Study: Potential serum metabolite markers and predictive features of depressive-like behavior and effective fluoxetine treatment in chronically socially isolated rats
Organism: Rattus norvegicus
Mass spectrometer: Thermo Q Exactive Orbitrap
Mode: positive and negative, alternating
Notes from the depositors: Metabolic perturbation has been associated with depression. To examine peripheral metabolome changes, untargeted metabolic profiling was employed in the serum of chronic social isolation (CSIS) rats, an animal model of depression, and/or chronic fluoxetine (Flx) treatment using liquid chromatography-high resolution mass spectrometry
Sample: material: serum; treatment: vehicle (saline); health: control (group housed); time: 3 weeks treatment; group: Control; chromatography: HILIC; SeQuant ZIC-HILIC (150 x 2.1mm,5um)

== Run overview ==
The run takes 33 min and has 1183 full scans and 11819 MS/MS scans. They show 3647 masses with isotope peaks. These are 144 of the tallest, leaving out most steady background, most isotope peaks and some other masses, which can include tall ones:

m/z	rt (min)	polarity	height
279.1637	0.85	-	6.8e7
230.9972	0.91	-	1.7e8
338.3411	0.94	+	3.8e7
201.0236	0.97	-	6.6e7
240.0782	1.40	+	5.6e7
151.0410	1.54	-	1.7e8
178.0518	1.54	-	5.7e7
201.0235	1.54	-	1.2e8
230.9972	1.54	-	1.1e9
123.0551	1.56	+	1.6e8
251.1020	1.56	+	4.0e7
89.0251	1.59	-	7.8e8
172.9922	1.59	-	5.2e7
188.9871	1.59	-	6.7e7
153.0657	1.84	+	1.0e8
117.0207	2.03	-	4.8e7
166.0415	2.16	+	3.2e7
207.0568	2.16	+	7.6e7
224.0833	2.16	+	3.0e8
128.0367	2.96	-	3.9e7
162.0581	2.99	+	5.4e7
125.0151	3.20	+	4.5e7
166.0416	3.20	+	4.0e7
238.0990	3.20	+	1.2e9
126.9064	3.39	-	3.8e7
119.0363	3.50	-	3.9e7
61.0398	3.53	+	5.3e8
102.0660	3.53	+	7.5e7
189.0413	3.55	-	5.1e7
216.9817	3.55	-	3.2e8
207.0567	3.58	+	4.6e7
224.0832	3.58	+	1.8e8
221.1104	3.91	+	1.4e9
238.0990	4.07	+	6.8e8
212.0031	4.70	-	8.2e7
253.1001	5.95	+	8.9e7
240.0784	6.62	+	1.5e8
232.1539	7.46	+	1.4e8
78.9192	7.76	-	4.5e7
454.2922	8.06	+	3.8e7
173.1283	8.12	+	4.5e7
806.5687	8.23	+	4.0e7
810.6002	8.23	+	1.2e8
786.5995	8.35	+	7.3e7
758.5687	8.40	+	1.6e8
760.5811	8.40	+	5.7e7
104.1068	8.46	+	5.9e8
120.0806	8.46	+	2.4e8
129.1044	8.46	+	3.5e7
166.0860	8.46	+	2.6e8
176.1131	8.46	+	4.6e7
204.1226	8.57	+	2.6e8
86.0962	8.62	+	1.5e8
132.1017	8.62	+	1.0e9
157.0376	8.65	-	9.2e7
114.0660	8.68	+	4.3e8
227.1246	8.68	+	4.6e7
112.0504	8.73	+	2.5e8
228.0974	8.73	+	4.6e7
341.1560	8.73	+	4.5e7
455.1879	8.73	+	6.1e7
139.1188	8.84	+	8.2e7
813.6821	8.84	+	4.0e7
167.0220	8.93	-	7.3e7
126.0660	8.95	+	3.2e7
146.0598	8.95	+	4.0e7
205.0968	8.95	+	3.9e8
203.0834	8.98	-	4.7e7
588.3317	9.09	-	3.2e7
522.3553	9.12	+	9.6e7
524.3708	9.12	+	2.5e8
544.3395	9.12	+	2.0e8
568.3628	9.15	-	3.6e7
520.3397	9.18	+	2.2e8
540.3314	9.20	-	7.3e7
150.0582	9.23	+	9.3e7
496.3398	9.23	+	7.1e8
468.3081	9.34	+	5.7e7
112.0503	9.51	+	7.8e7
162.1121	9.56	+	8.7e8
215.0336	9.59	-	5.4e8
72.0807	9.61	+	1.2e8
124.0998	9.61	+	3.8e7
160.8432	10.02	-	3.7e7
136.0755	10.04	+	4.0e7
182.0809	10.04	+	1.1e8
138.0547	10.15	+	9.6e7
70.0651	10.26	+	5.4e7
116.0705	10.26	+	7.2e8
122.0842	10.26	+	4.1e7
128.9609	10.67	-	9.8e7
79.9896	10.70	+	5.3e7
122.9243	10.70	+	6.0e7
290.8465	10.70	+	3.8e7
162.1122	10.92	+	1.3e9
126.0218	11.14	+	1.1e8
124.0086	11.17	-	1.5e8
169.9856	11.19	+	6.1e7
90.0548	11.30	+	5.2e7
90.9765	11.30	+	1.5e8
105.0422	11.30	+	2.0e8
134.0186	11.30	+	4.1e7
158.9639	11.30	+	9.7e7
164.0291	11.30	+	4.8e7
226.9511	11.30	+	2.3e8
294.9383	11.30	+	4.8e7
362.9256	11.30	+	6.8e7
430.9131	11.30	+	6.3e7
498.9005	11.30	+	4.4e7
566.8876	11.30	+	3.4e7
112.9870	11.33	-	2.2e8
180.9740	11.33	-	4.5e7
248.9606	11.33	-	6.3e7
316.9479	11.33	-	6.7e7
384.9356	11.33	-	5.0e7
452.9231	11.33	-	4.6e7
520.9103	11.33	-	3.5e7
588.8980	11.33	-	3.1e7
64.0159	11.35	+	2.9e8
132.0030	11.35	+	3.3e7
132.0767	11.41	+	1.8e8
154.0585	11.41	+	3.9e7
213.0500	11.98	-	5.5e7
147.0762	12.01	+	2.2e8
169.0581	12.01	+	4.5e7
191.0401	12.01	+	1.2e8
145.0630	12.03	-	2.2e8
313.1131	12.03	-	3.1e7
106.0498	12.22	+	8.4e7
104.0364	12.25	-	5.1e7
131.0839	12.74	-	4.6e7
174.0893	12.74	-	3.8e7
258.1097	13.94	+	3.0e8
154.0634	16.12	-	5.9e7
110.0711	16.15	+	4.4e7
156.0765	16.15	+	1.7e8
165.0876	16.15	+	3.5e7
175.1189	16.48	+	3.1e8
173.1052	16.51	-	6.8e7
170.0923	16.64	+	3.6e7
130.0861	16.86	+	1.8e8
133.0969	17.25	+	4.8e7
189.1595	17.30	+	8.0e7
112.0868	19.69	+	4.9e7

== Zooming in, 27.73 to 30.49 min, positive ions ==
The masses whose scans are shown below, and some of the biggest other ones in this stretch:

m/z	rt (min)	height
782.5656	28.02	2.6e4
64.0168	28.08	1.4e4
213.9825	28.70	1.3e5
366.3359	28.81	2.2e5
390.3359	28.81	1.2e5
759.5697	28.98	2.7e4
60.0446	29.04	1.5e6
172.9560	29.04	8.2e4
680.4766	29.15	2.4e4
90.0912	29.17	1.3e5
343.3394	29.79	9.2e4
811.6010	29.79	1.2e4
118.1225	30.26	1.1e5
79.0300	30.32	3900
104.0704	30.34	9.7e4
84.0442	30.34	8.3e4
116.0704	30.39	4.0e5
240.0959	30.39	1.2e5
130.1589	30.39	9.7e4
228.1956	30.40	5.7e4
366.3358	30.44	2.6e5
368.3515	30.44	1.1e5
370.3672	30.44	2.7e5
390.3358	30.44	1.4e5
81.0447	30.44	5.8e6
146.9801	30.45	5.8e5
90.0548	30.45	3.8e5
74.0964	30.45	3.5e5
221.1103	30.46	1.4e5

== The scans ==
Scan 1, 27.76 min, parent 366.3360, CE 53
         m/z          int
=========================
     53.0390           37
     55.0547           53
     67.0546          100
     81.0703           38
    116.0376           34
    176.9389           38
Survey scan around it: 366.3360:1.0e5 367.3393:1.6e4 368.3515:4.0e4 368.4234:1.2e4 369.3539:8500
Composition C23H44NO2+; not identified further.
Annotated peaks:
- 53.0390 C4H5+
- 55.0547 C4H7+
- 67.0546 C5H7+
- 81.0703 C6H9+

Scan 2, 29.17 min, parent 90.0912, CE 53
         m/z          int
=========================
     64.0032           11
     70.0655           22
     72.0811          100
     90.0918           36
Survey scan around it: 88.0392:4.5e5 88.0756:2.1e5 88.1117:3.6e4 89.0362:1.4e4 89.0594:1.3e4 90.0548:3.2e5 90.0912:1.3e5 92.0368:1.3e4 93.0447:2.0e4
Ion C4H12NO+, likely [M+H]+ of C4H11NO; structure open. Class: Organonitrogen compounds.
Annotated peaks:
- 72.0811 C4H10N+ (H2O lost)
- 90.0918 C4H12NO+ (precursor)
Candidates for C4H11NO [M+H]+, with the chance of each:
- Dimethylethanolamine, CN(C)CCO: 0.41
- 2-(ethylamino)ethanol, CCNCCO: 0.09
- propan-2-yloxymethanamine, CC(C)OCN: 0.03
- none of these: 0.47

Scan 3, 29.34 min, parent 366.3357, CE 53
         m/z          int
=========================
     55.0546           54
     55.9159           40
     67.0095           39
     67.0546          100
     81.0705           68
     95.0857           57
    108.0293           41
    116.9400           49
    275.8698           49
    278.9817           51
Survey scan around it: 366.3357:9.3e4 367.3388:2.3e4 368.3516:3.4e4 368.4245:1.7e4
Composition C23H44NO2+; not identified further.
Annotated peaks:
- 55.0546 C4H7+
- 67.0546 C5H7+
- 81.0705 C6H9+
- 95.0857 C7H11+

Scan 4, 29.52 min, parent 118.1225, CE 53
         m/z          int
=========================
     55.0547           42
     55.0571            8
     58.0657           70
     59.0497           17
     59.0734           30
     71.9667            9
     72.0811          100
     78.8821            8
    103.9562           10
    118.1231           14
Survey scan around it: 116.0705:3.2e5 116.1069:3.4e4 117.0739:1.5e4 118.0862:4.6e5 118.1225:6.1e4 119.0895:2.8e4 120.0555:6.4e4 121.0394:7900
Composition C6H16NO+; not identified further. Class: Organonitrogen compounds.
Annotated peaks:
- 55.0547 C4H7+
- 58.0657 C3H8N+ (C3H8O lost)
- 59.0497 C3H7O+ (C3H9N lost)
- 72.0811 C4H10N+ (C2H6O lost)
- 118.1231 C6H16NO+ (precursor)
Candidates for C6H16NO [M]+, with the chance of each:
- 2-methylcholine, CC(O)C[N+](C)(C)C: 0.10
- none of these: 0.90

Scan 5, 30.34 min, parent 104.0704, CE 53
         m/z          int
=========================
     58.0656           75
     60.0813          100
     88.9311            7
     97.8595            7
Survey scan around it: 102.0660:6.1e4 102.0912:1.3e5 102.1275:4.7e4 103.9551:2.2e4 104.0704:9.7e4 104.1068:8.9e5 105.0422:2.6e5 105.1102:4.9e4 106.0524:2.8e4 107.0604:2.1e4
Ion C4H10NO2+, likely [M+H]+ of C4H9NO2; structure open.
Annotated peaks:
- 58.0656 C3H8N+ (CH2O2 lost)
- 60.0813 C3H10N+ (CO2 lost)
Candidates for C4H9NO2 [M+H]+, with the chance of each:
- N-Ethylglycine, CCNCC(=O)O: 0.33
- Dimethylglycine, CN(C)CC(=O)O: 0.08
- 2-aminobutyric acid, CCC(N)C(=O)O: 0.06
- Methyl L-alaninate, COC(=O)C(C)N: 0.04
- none of these: 0.49

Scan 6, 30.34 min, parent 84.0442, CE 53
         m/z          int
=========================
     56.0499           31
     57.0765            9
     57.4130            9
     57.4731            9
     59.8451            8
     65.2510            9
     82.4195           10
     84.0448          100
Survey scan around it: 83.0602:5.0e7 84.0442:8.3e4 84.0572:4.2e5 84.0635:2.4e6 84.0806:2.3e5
Ion C4H6NO+, likely [M+H]+ of C4H5NO; structure open. The spectrum may be mixed.

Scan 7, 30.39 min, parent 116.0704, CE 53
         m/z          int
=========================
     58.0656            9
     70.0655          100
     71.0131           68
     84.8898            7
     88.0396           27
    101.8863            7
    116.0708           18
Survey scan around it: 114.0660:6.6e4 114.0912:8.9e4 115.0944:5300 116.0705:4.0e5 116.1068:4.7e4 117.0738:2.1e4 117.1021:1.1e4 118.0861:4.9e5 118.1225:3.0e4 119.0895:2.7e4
[M+H]+ of C5H9NO2; best candidate, uncertain: Proline, O=C(O)C1CCCN1. Class: Carboxylic acids and derivatives.
Annotated peaks:
- 58.0656 C3H8N+ (C2H2O2 lost)
- 70.0655 C4H8N+ (CH2O2 lost)
- 71.0131 C3H3O2+ (C2H7N lost)
- 88.0396 C3H6NO2+ (C2H4 lost)
- 116.0708 C5H10NO2+ (precursor)
Candidates for C5H9NO2 [M+H]+, with the chance of each:
- Proline, O=C(O)C1CCCN1: 0.58
- none of these: 0.42

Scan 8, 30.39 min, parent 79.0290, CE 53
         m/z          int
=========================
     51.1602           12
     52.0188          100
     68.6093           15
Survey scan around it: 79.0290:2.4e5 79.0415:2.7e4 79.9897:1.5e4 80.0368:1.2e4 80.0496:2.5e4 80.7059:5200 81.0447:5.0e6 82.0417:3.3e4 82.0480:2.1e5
Composition C4H3N2+; not identified further. This scan alone may not settle the call.
Annotated peaks:
- 52.0188 C3H2N+ (HCN lost)
Candidates for C4H2N2 [M+H]+, with the chance of each:
- fumaronitrile, N#CC=CC#N: 0.10
- none of these: 0.90

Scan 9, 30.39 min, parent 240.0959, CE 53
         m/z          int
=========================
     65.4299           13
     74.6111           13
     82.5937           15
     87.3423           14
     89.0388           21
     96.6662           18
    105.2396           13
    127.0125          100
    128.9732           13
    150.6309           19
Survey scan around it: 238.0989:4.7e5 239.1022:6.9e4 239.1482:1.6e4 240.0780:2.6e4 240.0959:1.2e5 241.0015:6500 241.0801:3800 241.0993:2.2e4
Composition C13H17ClNO+; not identified further. The selected precursor is its M+2 isotope peak.

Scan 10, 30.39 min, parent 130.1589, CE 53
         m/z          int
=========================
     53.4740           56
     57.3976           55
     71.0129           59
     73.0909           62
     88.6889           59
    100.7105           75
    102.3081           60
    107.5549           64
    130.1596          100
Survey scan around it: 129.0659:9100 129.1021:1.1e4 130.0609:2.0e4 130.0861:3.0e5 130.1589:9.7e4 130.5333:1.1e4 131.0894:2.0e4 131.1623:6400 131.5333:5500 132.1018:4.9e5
Ion formula probably C8H20N+. This scan alone may not settle the call. Some main peaks are unassigned, so the spectrum may be mixed. The spectrum may be mixed.

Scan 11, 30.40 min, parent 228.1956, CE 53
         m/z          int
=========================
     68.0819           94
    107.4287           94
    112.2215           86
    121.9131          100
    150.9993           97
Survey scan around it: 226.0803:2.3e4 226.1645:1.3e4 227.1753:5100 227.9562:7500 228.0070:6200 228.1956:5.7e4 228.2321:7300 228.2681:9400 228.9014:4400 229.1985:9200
Composition C13H26NO2+; not identified further. Some main peaks are unassigned, so the spectrum may be mixed.

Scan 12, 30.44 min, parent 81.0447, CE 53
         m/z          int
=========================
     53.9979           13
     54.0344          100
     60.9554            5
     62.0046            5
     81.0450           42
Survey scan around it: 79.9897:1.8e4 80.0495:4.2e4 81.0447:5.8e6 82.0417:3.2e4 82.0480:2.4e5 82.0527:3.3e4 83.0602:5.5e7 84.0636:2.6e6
Ion C4H5N2+, likely [M+H]+ of C4H4N2; structure open.
Annotated peaks:
- 54.0344 C3H4N+ (HCN lost)
- 81.0450 C4H5N2+ (precursor)
Candidates for C4H4N2 [M+H]+, with the chance of each:
- Pyridazine, c1ccnnc1: 0.29
- Pyrimidine, c1cncnc1: 0.08
- cyclobut-3-ene-1,2-diimine, N=c1ccc1=N: 0.05
- Pyrazine, c1cnccn1: 0.04
- none of these: 0.54

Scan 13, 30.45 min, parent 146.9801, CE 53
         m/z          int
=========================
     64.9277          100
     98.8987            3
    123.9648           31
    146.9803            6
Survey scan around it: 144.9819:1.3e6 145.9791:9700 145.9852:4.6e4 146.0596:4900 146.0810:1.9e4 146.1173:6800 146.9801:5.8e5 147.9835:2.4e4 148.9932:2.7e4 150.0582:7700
Likely inorganic or metal-containing ion. This scan alone may not settle the call.

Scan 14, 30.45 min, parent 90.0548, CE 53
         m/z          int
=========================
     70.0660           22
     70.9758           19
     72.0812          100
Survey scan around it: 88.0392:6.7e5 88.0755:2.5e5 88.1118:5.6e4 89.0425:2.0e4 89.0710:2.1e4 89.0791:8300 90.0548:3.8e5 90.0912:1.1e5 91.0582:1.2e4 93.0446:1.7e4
Composition C3H8NO2+; not identified further. Some main peaks are unassigned, so the spectrum may be mixed.

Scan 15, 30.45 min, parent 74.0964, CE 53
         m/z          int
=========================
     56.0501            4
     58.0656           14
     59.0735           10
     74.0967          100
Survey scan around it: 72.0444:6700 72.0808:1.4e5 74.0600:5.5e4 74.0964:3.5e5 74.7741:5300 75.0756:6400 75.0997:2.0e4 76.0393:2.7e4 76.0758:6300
Composition C4H12N+; not identified further. Class: Organonitrogen compounds.
Annotated peaks:
- 58.0656 C3H8N+ (CH4 lost)
- 74.0967 C4H12N+ (precursor)

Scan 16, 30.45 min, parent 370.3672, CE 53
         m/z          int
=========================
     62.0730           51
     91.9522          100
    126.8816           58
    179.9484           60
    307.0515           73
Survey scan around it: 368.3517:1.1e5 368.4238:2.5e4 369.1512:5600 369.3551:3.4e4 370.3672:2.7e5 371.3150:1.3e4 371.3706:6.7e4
Ion formula probably C23H48NO2+. This scan alone may not settle the call. Some main peaks are unassigned, so the spectrum may be mixed.

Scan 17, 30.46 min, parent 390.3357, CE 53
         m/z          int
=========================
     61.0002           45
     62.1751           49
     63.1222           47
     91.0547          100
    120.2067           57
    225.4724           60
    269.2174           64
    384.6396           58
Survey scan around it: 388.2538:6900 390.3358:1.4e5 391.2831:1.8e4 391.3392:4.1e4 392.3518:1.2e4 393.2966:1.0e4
Ion formula probably C25H44NO2+. Some main peaks are unassigned, so the spectrum may be mixed.

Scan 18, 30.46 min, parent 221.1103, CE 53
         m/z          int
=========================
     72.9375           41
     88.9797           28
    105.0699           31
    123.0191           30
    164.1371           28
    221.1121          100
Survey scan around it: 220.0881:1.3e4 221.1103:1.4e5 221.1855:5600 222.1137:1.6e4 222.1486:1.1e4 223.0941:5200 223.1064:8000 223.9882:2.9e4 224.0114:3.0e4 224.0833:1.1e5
Composition C12H17N2S+; not identified further. This scan alone may not settle the call.

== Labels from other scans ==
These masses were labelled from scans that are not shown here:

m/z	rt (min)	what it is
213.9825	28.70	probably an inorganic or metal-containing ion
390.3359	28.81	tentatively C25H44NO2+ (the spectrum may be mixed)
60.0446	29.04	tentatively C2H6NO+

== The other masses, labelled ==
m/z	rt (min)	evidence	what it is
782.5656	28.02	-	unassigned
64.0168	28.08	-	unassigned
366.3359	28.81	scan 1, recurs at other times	C23H44NO2+ (perhaps background, or a peak's tail)
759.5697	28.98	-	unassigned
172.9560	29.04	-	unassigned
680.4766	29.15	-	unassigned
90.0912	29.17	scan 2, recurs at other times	probably C4H11NO [M+H]+ (perhaps background, or a peak's tail)
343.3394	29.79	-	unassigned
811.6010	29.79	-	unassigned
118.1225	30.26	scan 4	C6H16NO+
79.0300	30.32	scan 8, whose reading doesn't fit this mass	unassigned
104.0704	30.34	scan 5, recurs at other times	probably C4H9NO2 [M+H]+ (perhaps background, or a peak's tail)
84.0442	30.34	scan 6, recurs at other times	probably C4H5NO [M+H]+ (the spectrum may be mixed) (perhaps background, or a peak's tail)
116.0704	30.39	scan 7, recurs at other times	tentatively Proline, C5H9NO2 [M+H]+ (perhaps background, or a peak's tail)
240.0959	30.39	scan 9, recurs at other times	perhaps an isotope peak of C13H17ClNO+ (perhaps background, or a peak's tail)
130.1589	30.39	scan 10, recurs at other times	tentatively C8H20N+ (the spectrum may be mixed) (perhaps background, or a peak's tail)
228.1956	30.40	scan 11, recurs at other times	probably C13H26NO2+ (the spectrum may be mixed) (perhaps background, or a peak's tail)
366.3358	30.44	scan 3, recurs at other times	C23H44NO2+ (perhaps background, or a peak's tail)
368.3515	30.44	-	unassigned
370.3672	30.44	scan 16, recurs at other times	tentatively C23H48NO2+ (the spectrum may be mixed) (perhaps background, or a peak's tail)
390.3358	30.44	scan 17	tentatively C25H44NO2+ (the spectrum may be mixed)
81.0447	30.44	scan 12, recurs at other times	probably C4H4N2 [M+H]+ (perhaps background, or a peak's tail)
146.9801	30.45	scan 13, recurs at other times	probably an inorganic or metal-containing ion (perhaps background, or a peak's tail)
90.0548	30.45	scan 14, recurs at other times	probably C3H8NO2+ (the spectrum may be mixed) (perhaps background, or a peak's tail)
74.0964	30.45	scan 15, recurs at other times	C4H12N+ (perhaps background, or a peak's tail)
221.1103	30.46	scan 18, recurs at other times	probably C12H17N2S+ (perhaps background, or a peak's tail)